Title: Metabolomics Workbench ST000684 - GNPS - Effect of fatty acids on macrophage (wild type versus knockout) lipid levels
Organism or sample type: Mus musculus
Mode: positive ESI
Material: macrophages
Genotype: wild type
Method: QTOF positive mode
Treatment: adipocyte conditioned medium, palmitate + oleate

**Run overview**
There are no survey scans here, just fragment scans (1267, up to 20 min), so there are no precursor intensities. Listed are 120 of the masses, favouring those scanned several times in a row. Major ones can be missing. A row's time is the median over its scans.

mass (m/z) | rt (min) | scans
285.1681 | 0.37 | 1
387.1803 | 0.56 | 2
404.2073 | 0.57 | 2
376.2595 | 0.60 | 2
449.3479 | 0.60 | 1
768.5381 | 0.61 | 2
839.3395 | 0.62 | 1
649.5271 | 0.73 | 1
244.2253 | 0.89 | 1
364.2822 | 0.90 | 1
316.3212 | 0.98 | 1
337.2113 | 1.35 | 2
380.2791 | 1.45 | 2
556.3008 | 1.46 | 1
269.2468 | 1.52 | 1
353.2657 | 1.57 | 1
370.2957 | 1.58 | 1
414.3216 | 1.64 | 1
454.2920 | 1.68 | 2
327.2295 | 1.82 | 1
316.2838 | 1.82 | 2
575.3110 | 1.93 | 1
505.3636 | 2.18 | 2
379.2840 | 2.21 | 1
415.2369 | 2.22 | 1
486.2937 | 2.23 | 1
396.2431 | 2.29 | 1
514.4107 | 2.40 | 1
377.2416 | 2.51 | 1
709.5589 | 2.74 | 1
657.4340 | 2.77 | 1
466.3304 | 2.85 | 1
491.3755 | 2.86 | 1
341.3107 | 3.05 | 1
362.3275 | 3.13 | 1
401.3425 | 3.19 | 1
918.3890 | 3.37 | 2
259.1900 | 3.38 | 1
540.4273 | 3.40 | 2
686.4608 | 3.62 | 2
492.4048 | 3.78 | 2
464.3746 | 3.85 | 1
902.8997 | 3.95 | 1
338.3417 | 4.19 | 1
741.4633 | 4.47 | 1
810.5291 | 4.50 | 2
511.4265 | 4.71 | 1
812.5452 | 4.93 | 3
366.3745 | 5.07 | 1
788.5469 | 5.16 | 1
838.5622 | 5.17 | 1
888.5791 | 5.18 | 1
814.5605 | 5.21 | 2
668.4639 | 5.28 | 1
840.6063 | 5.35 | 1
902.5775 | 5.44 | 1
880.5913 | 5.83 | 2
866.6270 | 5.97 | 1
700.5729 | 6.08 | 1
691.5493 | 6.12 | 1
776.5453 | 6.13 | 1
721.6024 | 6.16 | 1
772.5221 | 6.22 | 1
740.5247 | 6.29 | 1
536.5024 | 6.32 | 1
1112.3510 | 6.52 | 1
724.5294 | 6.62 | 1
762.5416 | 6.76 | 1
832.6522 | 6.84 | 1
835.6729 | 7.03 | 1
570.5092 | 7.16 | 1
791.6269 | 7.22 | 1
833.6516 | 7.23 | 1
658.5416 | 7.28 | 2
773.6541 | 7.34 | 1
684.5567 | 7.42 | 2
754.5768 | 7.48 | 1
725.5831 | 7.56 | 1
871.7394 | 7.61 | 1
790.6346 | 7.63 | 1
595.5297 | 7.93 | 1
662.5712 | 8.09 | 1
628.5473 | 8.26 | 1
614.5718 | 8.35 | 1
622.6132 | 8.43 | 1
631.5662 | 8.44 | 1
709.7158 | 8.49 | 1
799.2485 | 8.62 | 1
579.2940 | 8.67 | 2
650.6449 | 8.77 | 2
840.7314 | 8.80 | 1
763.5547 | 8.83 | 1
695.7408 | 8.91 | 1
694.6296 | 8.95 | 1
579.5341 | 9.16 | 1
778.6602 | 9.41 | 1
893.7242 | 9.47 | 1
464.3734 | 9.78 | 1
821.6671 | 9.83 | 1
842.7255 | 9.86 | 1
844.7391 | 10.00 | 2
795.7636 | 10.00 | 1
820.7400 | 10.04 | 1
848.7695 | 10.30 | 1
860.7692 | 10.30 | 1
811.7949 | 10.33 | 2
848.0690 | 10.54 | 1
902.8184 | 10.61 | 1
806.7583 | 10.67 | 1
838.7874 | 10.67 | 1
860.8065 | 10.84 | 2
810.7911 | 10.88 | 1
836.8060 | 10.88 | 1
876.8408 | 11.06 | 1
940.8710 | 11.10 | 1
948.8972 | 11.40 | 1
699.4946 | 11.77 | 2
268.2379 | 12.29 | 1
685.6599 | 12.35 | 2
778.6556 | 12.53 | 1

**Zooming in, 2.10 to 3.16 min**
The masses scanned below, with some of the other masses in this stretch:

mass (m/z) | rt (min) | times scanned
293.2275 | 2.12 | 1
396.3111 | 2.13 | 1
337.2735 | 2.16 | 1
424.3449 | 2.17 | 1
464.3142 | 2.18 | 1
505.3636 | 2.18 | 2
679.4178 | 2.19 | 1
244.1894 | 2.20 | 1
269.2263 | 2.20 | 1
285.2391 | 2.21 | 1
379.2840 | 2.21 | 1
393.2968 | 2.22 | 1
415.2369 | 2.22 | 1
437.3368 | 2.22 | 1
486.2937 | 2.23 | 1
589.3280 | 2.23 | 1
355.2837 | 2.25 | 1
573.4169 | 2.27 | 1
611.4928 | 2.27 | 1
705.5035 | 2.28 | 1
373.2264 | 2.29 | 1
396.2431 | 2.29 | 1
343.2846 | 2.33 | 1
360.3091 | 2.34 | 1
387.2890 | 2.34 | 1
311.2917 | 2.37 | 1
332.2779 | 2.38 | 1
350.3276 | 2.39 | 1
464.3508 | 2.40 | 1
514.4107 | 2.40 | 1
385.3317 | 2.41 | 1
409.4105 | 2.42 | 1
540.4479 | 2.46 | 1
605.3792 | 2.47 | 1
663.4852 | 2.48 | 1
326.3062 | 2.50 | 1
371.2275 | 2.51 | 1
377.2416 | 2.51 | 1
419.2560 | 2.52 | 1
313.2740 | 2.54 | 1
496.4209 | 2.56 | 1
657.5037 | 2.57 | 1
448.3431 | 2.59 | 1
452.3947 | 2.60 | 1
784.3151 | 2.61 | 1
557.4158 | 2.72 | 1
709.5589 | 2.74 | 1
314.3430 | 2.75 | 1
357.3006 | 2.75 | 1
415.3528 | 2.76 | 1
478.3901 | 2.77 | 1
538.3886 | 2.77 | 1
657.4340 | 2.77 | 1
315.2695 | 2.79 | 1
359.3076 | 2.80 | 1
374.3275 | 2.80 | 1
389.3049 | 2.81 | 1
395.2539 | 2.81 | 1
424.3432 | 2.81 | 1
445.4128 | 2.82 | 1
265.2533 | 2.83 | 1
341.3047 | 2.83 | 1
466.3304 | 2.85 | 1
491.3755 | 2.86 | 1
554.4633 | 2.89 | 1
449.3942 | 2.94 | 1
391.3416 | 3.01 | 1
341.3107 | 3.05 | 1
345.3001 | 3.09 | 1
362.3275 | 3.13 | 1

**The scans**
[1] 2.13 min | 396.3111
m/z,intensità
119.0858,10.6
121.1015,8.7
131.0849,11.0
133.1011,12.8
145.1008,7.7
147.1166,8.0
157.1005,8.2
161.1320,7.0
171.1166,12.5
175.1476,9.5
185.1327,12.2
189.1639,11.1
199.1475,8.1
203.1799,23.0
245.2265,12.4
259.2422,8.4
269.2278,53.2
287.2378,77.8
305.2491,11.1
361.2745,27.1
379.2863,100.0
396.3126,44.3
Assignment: A weak lead: MG 20:4, C23H38O4, [M+NH4]+. Confidence 0.65.
Assigned peaks:
- 119.0858 C9H11+
- 121.1015 C9H13+
- 131.0849 C10H11+
- 133.1011 C10H13+
- 145.1008 C11H13+
- 147.1166 C11H15+
- 157.1005 C12H13+
- 161.1320 C12H17+
- 171.1166 C13H15+
- 175.1476 C13H19+
- 185.1327 C14H17+
- 189.1639 C14H21+
- 199.1475 C15H19+
- 203.1799 C15H23+
- 245.2265 C18H29+
- 259.2422 C19H31+
- 269.2278 C20H29+
- 287.2378 C20H31O+
- 305.2491 C20H33O2+
- 361.2745 C23H37O3+
- 379.2863 C23H39O4+
- 396.3126 C23H42NO4+ (precursor)

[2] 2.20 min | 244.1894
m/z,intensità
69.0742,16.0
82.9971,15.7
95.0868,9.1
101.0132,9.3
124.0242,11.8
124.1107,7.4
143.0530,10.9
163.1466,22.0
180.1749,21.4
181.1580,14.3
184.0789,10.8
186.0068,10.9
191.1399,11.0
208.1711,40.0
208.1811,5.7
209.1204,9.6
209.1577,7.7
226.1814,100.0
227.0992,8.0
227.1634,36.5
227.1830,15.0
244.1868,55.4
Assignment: Neutral losses: NH3 to 227.1634. No formula scored well. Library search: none.

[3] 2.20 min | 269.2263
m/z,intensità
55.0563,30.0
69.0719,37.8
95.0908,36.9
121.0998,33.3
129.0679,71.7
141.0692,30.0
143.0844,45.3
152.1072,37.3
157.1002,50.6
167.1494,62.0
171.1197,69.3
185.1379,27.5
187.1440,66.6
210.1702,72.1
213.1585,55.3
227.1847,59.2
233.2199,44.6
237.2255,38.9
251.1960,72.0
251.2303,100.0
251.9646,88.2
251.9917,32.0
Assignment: Small ions: 141.0692 C11H9+. No formula scored well. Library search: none.

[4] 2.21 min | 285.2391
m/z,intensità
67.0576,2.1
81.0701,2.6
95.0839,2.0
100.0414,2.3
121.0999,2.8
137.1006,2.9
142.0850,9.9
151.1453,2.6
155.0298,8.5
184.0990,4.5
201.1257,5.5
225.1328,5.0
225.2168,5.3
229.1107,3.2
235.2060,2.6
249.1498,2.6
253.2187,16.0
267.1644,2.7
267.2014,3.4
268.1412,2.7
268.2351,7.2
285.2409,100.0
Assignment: Neutral losses: C2H4O2 to 225.2168. Small ions: 81.0701 C6H9+. No formula scored well. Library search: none.

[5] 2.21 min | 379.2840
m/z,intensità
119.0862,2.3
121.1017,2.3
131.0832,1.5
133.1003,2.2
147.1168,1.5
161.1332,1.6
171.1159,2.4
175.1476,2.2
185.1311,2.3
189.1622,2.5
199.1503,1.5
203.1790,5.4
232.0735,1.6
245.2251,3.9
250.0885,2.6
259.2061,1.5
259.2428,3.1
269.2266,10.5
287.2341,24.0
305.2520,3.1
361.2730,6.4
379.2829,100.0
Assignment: Comes out with scan 1, and the two masses fit one molecule, C23H38O4, as [M+NH4]+ there and [M+H]+ here. So this ion is probably C23H39O4+.

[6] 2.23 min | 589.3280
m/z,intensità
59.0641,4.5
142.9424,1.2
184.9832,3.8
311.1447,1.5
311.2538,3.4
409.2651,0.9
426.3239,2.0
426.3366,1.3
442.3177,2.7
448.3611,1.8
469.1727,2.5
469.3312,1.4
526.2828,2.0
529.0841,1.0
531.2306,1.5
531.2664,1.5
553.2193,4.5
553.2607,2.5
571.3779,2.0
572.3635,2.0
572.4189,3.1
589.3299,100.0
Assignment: Neutral losses: C6H12O6 to 409.2651. No formula scored well. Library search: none.

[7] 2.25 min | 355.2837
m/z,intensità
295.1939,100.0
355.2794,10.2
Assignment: Tentative composition C21H39O4+. This spectrum alone may not be enough to confirm it. Some main peaks are unassigned, so the spectrum may be mixed.

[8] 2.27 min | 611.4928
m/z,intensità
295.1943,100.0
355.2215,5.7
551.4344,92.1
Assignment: Ranked ion formulas (unconfirmed): C42H63N2O+ 0.09. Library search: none.

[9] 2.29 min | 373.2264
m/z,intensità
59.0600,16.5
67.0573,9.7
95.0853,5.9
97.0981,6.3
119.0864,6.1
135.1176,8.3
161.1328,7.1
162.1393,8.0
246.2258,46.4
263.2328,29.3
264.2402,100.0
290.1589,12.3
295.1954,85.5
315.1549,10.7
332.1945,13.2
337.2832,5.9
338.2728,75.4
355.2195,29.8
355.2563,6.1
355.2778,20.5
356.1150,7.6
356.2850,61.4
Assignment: Small ions: 161.1328 C12H17+, 135.1176 C10H15+, 119.0864 C9H11+, 95.0853 C7H11+, 59.0600 C2H7N2+. No formula scored well. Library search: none.

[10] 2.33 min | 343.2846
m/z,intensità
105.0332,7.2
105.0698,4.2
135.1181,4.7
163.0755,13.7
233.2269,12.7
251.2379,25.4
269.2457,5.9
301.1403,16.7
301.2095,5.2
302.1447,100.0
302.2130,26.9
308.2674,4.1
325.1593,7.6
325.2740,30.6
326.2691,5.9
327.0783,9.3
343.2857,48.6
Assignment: Tentative composition C20H39O4+.

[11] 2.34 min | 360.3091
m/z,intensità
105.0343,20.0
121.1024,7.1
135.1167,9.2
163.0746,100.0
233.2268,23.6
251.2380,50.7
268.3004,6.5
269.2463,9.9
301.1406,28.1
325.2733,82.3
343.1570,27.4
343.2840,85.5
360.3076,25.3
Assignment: Ion formula C20H42NO4+; adduct and structure open. Confidence 0.97. Likely class: Glycerolipids.
Assigned peaks:
- 105.0343 C7H5O+
- 135.1167 C10H15+
- 233.2268 C17H29+
- 251.2380 C17H31O+
- 268.3004 C18H38N+
- 269.2463 C17H33O2+
- 325.2733 C20H37O3+
- 343.2840 C20H39O4+
- 360.3076 C20H42NO4+ (precursor)

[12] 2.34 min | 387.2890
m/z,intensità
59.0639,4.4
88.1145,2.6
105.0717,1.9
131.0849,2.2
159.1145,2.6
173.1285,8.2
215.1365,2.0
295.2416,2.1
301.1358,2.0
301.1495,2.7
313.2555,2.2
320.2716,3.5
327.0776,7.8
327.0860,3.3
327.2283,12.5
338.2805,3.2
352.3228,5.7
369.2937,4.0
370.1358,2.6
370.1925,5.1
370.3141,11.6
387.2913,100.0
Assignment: Tentative composition C25H39O3+.

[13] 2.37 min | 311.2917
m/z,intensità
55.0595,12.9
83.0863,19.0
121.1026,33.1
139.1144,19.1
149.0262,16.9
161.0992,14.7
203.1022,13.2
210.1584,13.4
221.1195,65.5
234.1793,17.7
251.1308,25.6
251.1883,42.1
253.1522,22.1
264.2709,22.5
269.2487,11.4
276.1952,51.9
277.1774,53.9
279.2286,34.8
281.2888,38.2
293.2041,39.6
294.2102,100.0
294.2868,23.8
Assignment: Small ions: 83.0863 C6H11+. No formula scored well. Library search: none.

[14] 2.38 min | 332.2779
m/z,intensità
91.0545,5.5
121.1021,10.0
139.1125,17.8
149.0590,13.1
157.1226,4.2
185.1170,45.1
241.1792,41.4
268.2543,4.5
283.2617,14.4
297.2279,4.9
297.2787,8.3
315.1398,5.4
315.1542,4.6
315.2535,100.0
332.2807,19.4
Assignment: [M+NH4]+ of C18H34O4, probably Dibutyl sebacate, CCCCOC(=O)CCCCCCCCC(=O)OCCCC. Confidence 0.70. Likely class: Fatty Acyls.
Chance of each structure for C18H34O4 [M+NH4]+:
- Dibutyl sebacate, CCCCOC(=O)CCCCCCCCC(=O)OCCCC: 0.70
- 10-octoxy-10-oxodecanoic acid, CCCCCCCCOC(=O)CCCCCCCCC(=O)O: 0.03
- CC(C)COC(=O)CC(C)CCC(C)CC(=O)OCC(C)C (in silico): 0.03
- not listed: 0.24
Assigned peaks:
- 91.0545 C7H7+
- 121.1021 C9H13+
- 139.1125 C9H15O+
- 157.1226 C9H17O2+ (*CCCCC(=O)OCCCC)
- 315.2535 C18H35O4+
- 332.2807 C18H38NO4+ (precursor)

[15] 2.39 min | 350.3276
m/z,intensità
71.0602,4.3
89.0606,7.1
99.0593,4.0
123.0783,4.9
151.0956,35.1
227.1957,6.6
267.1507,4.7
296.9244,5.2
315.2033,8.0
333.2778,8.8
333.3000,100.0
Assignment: Tentative composition C19H44NO4+. Confidence 0.77.
Chance of each structure for C19H40O4 [M+NH4]+:
- 2-[2-(2-tridecoxyethoxy)ethoxy]ethanol, CCCCCCCCCCCCCOCCOCCOCCO: 0.17
- 2-[2-[2-(11-methyldodecoxy)ethoxy]ethoxy]ethanol, CC(C)CCCCCCCCCCOCCOCCOCCO: 0.05
- not listed: 0.78
Assigned peaks:
- 151.0956 C6H15O4+
- 333.3000 C19H41O4+

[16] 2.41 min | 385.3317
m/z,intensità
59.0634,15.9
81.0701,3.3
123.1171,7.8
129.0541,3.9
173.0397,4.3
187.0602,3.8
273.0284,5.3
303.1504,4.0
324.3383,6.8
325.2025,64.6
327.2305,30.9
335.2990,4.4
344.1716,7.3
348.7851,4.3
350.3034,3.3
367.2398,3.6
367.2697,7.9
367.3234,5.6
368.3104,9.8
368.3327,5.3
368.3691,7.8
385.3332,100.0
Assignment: Small ions: 123.1171 C9H15+, 81.0701 C6H9+. No formula scored well. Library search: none.

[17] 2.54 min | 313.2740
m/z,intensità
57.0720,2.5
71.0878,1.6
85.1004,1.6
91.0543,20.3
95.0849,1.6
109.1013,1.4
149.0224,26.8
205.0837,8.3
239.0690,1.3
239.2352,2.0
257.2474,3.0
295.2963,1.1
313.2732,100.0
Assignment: Ion formula C19H37O3+; adduct and structure open.

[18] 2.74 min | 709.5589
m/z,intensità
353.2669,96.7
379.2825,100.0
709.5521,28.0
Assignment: Ranked ion formulas (unconfirmed): C37H77N2O10+ 0.09. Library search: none.

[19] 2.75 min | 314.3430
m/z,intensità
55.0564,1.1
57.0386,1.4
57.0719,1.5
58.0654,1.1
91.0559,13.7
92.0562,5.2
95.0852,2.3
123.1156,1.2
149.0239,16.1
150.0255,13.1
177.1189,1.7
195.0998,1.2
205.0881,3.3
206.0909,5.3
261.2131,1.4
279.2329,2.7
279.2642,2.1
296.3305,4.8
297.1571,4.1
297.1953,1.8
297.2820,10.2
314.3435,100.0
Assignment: Neutral losses: H2O to 296.3305. Small ions: 95.0852 C7H11+, 58.0654 C3H8N+. No formula scored well. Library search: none.

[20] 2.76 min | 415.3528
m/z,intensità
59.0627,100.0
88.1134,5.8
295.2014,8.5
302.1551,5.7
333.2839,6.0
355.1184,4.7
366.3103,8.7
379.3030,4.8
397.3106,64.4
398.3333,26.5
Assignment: Ion formula C23H47N2O4+; adduct and structure open. Another ion of the same compound would help confirm this.

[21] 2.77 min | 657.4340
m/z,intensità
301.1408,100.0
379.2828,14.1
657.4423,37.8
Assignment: Ranked ion formulas (unconfirmed): C37H62NaO8+ 0.12. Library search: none.

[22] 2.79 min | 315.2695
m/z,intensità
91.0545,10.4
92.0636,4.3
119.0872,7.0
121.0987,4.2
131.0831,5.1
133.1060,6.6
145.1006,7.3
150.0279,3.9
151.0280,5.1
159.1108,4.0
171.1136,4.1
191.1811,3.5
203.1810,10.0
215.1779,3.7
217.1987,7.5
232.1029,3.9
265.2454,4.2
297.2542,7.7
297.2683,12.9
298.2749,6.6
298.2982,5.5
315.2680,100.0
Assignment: Tentative composition C22H35O+. May be an in-source fragment.

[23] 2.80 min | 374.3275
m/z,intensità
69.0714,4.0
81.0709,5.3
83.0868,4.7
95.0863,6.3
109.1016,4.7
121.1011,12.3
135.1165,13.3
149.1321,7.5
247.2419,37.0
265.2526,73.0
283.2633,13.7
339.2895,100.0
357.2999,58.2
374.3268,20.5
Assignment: [M+NH4]+ of MG 18:1, C21H40O4. Confidence 0.91.
Assigned peaks:
- 95.0863 C7H11+
- 109.1016 C8H13+
- 121.1011 C9H13+
- 135.1165 C10H15+
- 149.1321 C11H17+
- 247.2419 C18H31+
- 265.2526 C18H33O+
- 283.2633 C18H35O2+
- 339.2895 C21H39O3+
- 357.2999 C21H41O4+
- 374.3268 C21H44NO4+ (precursor)

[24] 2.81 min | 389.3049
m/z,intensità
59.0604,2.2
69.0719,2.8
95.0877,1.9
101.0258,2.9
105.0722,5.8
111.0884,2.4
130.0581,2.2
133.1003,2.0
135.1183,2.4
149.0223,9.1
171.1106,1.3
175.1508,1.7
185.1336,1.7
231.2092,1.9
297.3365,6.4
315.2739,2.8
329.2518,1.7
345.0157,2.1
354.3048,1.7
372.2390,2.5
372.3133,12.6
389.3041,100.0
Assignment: Small ions: 59.0604 C2H7N2+. No formula scored well. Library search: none.

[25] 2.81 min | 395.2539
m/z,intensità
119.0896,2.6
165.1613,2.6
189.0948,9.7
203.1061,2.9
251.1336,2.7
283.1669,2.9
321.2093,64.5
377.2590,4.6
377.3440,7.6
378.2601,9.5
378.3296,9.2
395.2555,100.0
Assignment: Elutes with scan 23, and together they fit one molecule, C21H40O4, as [M+NH4]+ there and [M+K]+ here. The ion is then C21H40KO4+.

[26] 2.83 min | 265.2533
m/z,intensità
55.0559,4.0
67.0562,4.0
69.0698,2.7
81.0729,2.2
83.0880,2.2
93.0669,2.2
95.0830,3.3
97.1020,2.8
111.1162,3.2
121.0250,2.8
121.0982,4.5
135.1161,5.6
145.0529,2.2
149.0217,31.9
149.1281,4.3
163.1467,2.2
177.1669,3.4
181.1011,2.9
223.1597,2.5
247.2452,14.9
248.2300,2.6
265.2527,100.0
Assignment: Tentative composition C18H33O+. Another ion of the same compound would help confirm this.

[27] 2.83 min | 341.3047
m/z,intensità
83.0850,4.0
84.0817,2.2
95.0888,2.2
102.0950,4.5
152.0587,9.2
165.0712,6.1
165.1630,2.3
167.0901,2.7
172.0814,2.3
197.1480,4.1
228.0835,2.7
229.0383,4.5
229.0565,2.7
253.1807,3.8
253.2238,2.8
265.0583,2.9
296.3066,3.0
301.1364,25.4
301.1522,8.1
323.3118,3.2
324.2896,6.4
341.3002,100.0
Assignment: Small ions: 165.1630 C12H21+, 84.0817 C5H10N+, 83.0850 C6H11+. No formula scored well. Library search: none.

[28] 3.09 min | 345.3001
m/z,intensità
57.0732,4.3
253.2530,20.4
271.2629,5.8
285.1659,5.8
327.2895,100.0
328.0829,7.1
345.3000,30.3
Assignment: A weak lead: MG 17:0, C20H40O4, [M+H]+. Confidence 0.62.
Assigned peaks:
- 253.2530 C17H33O+
- 271.2629 C17H35O2+
- 327.2895 C20H39O3+
- 345.3000 C20H41O4+ (precursor)

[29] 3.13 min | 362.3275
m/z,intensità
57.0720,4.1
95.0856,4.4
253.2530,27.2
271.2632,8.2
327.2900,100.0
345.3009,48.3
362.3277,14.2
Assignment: Elutes with scan 28, and the two masses fit one molecule, C20H40O4, as [M+H]+ there and [M+NH4]+ here. Likely the lipid MG 17:0 (C20H40O4, [M+NH4]+). Confidence 0.83.
Assigned peaks:
- 95.0856 C7H11+
- 253.2530 C17H33O+
- 271.2632 C17H35O2+
- 327.2900 C20H39O3+
- 345.3009 C20H41O4+
- 362.3277 C20H44NO4+ (precursor)

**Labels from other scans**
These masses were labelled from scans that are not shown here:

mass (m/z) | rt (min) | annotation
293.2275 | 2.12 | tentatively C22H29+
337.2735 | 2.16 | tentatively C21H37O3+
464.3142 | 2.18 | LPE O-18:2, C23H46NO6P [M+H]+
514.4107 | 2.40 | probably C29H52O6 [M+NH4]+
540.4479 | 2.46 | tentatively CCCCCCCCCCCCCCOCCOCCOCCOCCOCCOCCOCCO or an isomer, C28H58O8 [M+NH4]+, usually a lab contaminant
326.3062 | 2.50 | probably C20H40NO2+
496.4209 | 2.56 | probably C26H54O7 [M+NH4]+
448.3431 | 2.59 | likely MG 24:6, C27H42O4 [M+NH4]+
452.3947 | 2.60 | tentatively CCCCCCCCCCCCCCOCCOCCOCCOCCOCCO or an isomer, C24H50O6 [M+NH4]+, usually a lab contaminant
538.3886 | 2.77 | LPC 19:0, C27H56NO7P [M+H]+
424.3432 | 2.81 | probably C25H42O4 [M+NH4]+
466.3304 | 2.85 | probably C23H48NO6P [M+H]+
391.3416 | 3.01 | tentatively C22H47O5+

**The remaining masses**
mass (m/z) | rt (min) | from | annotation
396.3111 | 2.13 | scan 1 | tentatively MG 20:4, C23H38O4 [M+NH4]+
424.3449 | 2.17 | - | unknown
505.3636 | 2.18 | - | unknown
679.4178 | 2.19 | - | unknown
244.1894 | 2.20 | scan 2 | unknown
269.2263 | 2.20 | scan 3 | unknown
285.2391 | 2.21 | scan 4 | unknown
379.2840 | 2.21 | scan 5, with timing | probably [M+H]+ of the molecule that gives 396.3111 (tentatively MG 20:4)
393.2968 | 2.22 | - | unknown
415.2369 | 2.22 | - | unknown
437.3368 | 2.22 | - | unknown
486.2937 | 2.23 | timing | probably [M+Na]+ of the molecule that gives 464.3142 (LPE O-18:2)
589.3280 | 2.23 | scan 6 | unknown
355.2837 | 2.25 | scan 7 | tentatively C21H39O4+ (the spectrum may be mixed)
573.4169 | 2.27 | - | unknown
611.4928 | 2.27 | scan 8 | unknown
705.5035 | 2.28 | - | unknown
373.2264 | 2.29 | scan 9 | unknown
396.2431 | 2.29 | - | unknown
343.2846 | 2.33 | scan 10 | tentatively C20H39O4+
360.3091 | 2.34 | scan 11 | C20H42NO4+
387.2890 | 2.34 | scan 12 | tentatively C25H39O3+
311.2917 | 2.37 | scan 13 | unknown
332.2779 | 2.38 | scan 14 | likely Dibutyl sebacate, C18H34O4 [M+NH4]+, usually a lab contaminant
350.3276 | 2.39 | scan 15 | tentatively C19H44NO4+
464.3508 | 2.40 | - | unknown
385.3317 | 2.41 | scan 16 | unknown
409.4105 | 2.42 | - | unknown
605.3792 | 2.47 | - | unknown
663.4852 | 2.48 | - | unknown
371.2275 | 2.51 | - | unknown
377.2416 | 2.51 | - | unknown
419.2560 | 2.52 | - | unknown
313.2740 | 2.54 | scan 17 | probably C19H37O3+
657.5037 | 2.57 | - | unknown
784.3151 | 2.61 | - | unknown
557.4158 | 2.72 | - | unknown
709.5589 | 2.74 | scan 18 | unknown
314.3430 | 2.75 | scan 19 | unknown
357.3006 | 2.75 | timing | probably [M+H]+ of the molecule that gives 374.3275 (MG 18:1)
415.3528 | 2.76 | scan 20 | probably C23H47N2O4+
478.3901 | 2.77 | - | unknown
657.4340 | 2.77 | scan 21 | unknown
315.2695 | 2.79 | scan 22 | tentatively C22H35O+
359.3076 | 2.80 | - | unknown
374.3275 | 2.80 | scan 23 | MG 18:1, C21H40O4 [M+NH4]+
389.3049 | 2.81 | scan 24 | unknown
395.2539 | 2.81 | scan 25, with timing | probably [M+K]+ of the molecule that gives 374.3275 (MG 18:1)
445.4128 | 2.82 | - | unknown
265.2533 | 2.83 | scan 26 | tentatively C18H33O+
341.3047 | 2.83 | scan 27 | unknown
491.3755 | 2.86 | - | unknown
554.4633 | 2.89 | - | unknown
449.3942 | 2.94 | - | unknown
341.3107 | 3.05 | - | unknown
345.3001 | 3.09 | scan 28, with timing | probably [M+H]+ of the molecule that gives 362.3275 (likely MG 17:0)
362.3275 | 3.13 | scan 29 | likely MG 17:0, C20H40O4 [M+NH4]+

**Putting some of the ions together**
- At 2.13 min, 2 masses probably come from one molecule, tentatively MG 20:4 (C23H38O4): 396.3111 [M+NH4]+ and 379.2840 [M+H]+.
- At 2.18 min, 2 masses probably come from one molecule, LPE O-18:2 (C23H46NO6P): 464.3142 [M+H]+ and 486.2937 [M+Na]+.
- At 2.80 min, 3 masses probably come from one molecule, MG 18:1 (C21H40O4): 374.3275 [M+NH4]+, 357.3006 [M+H]+ and 395.2539 [M+K]+.
- At 3.13 min, 2 masses probably come from one molecule, likely MG 17:0 (C20H40O4): 362.3275 [M+NH4]+ and 345.3001 [M+H]+.